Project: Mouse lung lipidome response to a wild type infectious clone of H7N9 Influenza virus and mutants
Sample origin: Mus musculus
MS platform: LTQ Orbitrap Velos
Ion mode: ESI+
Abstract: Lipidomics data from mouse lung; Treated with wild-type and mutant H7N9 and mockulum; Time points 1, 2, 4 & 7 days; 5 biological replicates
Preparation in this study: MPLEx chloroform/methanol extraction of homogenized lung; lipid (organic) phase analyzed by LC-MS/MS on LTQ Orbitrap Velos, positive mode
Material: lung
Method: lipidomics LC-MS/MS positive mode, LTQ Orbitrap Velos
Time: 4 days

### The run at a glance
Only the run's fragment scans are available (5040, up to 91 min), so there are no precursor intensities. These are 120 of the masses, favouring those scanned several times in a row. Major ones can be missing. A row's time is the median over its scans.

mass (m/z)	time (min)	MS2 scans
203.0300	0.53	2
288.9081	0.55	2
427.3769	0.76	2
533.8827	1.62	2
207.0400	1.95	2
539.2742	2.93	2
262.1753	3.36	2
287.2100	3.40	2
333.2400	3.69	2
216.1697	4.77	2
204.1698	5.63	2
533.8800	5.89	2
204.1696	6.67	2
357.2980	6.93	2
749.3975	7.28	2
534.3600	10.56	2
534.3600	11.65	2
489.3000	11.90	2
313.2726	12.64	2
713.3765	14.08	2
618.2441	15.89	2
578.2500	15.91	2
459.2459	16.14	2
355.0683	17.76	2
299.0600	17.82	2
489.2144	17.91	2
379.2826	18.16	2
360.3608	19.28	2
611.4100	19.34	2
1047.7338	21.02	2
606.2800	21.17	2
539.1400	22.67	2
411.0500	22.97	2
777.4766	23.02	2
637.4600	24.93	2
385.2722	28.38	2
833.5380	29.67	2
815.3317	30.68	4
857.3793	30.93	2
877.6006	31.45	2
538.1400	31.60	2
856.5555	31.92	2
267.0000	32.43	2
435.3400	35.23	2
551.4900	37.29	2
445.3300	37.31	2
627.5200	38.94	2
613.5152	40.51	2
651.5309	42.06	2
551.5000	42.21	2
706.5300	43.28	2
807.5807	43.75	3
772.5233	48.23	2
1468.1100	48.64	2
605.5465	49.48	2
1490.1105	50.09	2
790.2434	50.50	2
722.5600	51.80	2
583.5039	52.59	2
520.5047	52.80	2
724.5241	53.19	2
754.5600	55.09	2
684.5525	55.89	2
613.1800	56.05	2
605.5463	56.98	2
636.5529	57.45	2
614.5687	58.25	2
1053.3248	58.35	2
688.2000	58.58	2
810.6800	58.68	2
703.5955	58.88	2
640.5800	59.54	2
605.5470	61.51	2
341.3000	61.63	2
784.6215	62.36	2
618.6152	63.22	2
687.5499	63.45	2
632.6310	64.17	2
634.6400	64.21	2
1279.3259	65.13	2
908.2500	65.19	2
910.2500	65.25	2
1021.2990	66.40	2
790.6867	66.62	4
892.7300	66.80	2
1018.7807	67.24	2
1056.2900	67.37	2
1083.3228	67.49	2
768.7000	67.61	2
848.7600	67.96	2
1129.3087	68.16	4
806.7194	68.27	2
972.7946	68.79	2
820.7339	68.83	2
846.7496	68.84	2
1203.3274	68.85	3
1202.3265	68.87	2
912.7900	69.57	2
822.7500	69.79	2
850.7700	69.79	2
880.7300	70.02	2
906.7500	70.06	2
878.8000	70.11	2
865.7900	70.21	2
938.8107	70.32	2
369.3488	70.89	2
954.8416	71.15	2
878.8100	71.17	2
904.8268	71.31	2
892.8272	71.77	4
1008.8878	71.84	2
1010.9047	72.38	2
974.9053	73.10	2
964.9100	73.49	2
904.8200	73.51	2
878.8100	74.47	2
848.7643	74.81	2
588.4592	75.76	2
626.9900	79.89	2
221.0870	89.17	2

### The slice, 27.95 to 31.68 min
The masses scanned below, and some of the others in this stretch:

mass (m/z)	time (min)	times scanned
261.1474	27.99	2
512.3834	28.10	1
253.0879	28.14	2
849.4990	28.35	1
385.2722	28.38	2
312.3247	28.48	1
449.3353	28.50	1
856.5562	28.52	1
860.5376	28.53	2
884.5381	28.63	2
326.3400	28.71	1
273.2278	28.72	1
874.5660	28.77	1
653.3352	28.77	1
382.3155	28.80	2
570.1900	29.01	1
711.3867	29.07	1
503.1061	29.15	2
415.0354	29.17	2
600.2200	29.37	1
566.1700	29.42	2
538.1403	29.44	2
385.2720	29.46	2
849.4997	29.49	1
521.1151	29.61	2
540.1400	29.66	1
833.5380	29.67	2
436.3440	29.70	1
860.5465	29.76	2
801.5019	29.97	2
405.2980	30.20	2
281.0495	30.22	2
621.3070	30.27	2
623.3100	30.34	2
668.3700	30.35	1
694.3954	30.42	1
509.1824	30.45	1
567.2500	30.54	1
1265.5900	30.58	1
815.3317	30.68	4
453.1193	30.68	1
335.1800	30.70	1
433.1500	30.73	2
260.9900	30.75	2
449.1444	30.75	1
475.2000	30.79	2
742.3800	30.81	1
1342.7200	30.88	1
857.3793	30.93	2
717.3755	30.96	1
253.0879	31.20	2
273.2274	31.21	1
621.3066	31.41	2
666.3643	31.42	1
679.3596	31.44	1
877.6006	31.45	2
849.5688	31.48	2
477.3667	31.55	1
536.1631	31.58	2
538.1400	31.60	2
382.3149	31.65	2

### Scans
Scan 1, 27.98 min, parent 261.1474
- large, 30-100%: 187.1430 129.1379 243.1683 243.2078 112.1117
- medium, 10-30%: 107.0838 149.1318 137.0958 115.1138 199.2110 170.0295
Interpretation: Tentative composition C16H21O3+. Another ion of the same compound would help confirm this.

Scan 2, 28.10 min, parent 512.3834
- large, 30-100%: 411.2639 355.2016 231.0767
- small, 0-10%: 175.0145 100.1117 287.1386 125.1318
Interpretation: Formula only (level 4): C29H54NO4P, [M+H]+.
Assigned peaks:
- m/z 100.1117 C6H14N+
- m/z 175.0145 C6H8O4P+
- m/z 231.0767 C10H16O4P+
- m/z 287.1386 C14H24O4P+
- m/z 355.2016 C19H32O4P+
- m/z 411.2639 C23H40O4P+

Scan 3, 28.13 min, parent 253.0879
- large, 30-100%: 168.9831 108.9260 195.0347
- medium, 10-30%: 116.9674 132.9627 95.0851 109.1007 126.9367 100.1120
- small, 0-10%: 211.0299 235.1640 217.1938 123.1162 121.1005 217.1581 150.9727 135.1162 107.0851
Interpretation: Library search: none. No formula scored well. Low-mass fragments fit 123.1162 C9H15+, 121.1005 C9H13+, 109.1007 C8H13+, 95.0851 C7H11+.

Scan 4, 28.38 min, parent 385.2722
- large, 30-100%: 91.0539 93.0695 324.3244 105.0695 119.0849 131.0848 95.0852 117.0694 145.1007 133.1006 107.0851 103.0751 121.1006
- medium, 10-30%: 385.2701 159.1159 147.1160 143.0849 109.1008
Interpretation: Tentative composition C25H37O3+. Confidence 0.77.
Assigned peaks:
- m/z 91.0539 C7H7+
- m/z 93.0695 C7H9+
- m/z 95.0852 C7H11+
- m/z 103.0751 C5H11O2+
- m/z 105.0695 C8H9+
- m/z 107.0851 C8H11+
- m/z 109.1008 C8H13+
- m/z 117.0694 C9H9+
- m/z 119.0849 C9H11+
- m/z 121.1006 C9H13+
- m/z 131.0848 C10H11+
- m/z 133.1006 C10H13+
- m/z 143.0849 C11H11+
- m/z 145.1007 C11H13+
- m/z 147.1160 C11H15+
- m/z 159.1159 C12H15+
- m/z 385.2701 C25H37O3+ precursor

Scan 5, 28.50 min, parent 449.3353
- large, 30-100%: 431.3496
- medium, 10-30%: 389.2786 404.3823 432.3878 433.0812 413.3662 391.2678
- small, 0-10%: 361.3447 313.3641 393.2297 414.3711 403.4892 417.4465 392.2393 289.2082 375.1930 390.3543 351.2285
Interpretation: Tentative composition C26H45N2O4+. Much of the strong signal is not assigned to this ion.

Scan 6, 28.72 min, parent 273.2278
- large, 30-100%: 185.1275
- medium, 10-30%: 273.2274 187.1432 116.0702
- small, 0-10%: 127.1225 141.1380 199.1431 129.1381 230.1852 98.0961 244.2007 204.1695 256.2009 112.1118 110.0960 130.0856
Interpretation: Ion C13H29N4O2+, likely [M+H]+ of C13H28N4O2; structure open. Confidence 0.70.
Assigned peaks:
- m/z 116.0702 C5H10NO2+
- m/z 127.1225 C7H15N2+
- m/z 129.1381 C7H17N2+
- m/z 141.1380 C8H17N2+
- m/z 185.1275 C9H17N2O2+ (C4H12N2 lost)
- m/z 187.1432 C9H19N2O2+ (C4H10N2 lost)
- m/z 199.1431 C10H19N2O2+ (C3H10N2 lost)
- m/z 230.1852 C11H24N3O2+ (C2H5N lost)
- m/z 273.2274 C13H29N4O2+ precursor

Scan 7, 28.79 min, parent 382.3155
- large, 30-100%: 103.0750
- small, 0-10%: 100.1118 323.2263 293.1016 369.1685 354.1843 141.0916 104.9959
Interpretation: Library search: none. No formula scored well. Low-mass fragments fit 103.0750 C5H11O2+, 100.1118 C6H14N+.

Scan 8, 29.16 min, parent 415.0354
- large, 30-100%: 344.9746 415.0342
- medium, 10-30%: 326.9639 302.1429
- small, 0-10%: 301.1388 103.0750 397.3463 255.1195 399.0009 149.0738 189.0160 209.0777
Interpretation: Reads as inorganic or metal-containing ion. Confidence 0.80.

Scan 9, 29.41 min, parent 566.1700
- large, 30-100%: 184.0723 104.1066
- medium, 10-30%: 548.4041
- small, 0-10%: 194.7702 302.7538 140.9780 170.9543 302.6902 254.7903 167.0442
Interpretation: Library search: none. Ranked ion formulas (unconfirmed): C30H27F3N3O3S+, score 0.43. Low-mass fragments fit 104.1066 C5H14NO+. Possible markers: 104.1066 (choline).

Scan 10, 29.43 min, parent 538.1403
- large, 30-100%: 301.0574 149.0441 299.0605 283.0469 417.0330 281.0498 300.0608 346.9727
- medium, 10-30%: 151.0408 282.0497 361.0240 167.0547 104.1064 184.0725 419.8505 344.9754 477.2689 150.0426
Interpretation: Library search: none. No formula scored well. Low-mass fragments fit 104.1064 C5H14NO+. Possible markers: 104.1064 (choline).

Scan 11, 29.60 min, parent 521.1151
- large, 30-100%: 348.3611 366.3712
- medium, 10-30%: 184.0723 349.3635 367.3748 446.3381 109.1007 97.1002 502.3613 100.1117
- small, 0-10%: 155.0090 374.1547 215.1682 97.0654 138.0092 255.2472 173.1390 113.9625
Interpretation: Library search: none. No formula scored well. Low-mass fragments fit 173.1390 C7H17N4O+, 109.1007 C8H13+, 100.1117 C6H14N+, 97.1002 C7H13+.

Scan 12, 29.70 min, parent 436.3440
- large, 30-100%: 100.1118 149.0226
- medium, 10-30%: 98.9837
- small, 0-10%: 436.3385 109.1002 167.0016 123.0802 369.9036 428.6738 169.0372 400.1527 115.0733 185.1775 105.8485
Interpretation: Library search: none. No formula scored well. Low-mass fragments fit 109.1002 C8H13+, 100.1118 C6H14N+.

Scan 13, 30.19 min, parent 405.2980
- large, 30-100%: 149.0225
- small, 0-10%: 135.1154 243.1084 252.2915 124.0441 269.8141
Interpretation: Tentative composition C25H41O4+. Confidence 0.57.
Assigned peaks:
- m/z 135.1154 C10H15+
- m/z 149.0225 C8H5O3+
Candidates for C25H40O4 [M+H]+, with the chance of each:
- 2-(3-methylhexadecan-4-yloxycarbonyl)benzoic acid, CCCCCCCCCCCCC(OC(=O)c1ccccc1C(=O)O)C(C)CC, p=9%
- 2-O-(2-ethylhexyl) 1-O-nonyl benzene-1,2-dicarboxylate, CCCCCCCCCOC(=O)c1ccccc1C(=O)OCC(CC)CCCC, p=3%
- 2-O-(6-methylheptyl) 1-O-nonyl benzene-1,2-dicarboxylate, CCCCCCCCCOC(=O)c1ccccc1C(=O)OCCCCCC(C)C, p=3%
- 2-(3,14-dimethylpentadecan-4-yloxycarbonyl)benzoic acid, CCC(C)C(CCCCCCCCCC(C)C)OC(=O)c1ccccc1C(=O)O, p=3%
- other, p=82%

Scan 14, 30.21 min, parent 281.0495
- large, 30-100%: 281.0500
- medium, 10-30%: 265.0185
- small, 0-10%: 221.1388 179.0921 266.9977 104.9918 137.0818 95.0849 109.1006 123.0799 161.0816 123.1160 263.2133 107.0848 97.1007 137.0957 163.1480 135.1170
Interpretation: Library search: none. No formula scored well.

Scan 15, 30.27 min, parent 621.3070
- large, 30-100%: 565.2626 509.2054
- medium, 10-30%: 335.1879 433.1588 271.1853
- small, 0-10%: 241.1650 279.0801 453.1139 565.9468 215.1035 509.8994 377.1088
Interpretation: Ion formula C33H51O7P2+; adduct and structure open. A better scan would help confirm this.

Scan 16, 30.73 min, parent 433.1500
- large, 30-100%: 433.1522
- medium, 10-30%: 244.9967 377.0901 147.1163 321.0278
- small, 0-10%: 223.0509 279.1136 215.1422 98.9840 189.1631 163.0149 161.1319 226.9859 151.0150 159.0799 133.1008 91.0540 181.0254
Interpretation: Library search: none. No formula scored well. Low-mass fragments fit 161.1319 C12H17+, 147.1163 C11H15+.

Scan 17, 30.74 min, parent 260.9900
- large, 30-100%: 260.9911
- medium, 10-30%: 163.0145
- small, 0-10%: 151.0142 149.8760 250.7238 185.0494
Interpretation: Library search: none. Ranked ion formulas (unconfirmed): C5H11O8P2+, score 0.16. Neutral losses: H3PO4 to 163.0145.

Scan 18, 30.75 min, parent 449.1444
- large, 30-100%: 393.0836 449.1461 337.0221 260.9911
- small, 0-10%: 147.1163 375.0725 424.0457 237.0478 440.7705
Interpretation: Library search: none. Ranked ion formulas (unconfirmed): C22H26ClN2O6+, score 0.13. Neutral losses: C4H8 to 393.0836. Low-mass fragments fit 147.1163 C11H15+.

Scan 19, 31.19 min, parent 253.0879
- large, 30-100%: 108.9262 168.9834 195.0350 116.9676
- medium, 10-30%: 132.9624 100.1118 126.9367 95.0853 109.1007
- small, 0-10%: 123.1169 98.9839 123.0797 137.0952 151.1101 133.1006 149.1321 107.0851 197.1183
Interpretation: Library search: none. No formula scored well. Low-mass fragments fit 149.1321 C11H17+, 133.1006 C10H13+, 123.1169 C9H15+, 109.1007 C8H13+, 107.0851 C8H11+, 95.0853 C7H11+.

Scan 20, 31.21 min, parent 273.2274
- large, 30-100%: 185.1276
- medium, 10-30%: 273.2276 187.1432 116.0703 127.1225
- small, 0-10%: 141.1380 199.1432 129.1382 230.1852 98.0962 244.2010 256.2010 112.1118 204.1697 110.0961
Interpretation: Ion C13H29N4O2+, likely [M+H]+ of C13H28N4O2; structure open. Confidence 0.70.
Assigned peaks:
- m/z 116.0703 C5H10NO2+
- m/z 127.1225 C7H15N2+
- m/z 129.1382 C7H17N2+
- m/z 141.1380 C8H17N2+
- m/z 185.1276 C9H17N2O2+ (C4H12N2 lost)
- m/z 187.1432 C9H19N2O2+ (C4H10N2 lost)
- m/z 199.1432 C10H19N2O2+ (C3H10N2 lost)
- m/z 230.1852 C11H24N3O2+ (C2H5N lost)
- m/z 273.2276 C13H29N4O2+ precursor

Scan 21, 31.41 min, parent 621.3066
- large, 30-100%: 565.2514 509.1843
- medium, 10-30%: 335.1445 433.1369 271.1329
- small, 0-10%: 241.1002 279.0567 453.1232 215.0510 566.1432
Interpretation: Ion formula C33H51O7P2+; adduct and structure open. A better scan would help confirm this.

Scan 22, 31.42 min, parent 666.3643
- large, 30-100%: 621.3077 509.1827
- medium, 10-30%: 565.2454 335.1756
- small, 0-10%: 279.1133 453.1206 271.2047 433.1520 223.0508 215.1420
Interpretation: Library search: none. Ranked ion formulas (unconfirmed): C29H57NNaO14+, score 0.14. Neutral losses: C2H7N to 621.3077.

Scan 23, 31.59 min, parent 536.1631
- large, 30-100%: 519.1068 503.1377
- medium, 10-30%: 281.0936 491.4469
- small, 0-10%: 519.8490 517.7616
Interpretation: Reads as siloxane background ion. A better scan would help confirm this. Confidence 0.93.

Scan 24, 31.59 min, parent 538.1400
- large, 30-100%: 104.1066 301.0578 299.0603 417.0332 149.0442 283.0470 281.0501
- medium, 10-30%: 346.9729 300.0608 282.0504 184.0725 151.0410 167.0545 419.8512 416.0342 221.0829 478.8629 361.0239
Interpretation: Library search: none. No formula scored well. Low-mass fragments fit 104.1066 C5H14NO+. Possible markers: 104.1066 (choline).

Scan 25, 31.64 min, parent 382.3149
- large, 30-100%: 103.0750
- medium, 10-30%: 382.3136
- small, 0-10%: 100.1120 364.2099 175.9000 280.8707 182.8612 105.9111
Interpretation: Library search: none. No formula scored well. Low-mass fragments fit 103.0750 C5H11O2+, 100.1120 C6H14N+.

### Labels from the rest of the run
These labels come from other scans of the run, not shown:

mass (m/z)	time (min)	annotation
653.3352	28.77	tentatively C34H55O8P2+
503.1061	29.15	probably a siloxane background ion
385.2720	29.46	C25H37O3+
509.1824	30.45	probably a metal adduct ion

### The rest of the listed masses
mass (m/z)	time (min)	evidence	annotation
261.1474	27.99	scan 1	tentatively C16H21O3+
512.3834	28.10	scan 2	probably C29H54NO4P [M+H]+
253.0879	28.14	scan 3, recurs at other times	not assigned (perhaps background, or a peak's tail)
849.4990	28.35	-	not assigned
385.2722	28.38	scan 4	tentatively C25H37O3+
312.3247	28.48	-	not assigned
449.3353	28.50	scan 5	tentatively C26H45N2O4+ (the spectrum may be mixed)
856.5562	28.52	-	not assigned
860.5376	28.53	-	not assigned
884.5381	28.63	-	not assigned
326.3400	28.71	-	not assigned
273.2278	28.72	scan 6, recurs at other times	probably C13H28N4O2 [M+H]+ (perhaps background, or a peak's tail)
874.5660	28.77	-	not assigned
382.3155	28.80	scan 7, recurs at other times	not assigned (perhaps background, or a peak's tail)
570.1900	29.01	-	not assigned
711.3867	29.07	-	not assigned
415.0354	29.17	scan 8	probably an inorganic or metal-containing ion
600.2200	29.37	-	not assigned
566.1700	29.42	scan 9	not assigned
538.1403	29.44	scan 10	not assigned
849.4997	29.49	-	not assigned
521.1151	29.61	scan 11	not assigned
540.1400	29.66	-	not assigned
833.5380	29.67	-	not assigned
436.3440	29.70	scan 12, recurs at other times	not assigned (perhaps background, or a peak's tail)
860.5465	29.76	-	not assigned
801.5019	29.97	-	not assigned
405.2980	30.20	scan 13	tentatively C25H41O4+
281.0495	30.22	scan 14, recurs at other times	not assigned (perhaps background, or a peak's tail)
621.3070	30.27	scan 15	probably C33H51O7P2+
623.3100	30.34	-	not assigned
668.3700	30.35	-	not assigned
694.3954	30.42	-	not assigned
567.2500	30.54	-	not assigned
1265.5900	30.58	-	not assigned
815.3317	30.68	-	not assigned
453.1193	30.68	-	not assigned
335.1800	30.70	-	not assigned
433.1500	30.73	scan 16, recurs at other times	not assigned (perhaps background, or a peak's tail)
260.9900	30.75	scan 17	not assigned
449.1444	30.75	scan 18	not assigned
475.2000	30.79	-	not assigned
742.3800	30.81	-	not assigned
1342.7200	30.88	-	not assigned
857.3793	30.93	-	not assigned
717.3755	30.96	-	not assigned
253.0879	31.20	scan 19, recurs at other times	not assigned (perhaps background, or a peak's tail)
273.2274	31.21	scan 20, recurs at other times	probably C13H28N4O2 [M+H]+ (perhaps background, or a peak's tail)
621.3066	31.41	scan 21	probably C33H51O7P2+
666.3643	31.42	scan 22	not assigned
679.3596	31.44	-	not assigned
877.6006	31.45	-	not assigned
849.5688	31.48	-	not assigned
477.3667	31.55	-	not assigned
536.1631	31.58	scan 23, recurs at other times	probably a siloxane background ion (perhaps background, or a peak's tail)
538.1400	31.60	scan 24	not assigned
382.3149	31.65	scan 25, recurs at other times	not assigned (perhaps background, or a peak's tail)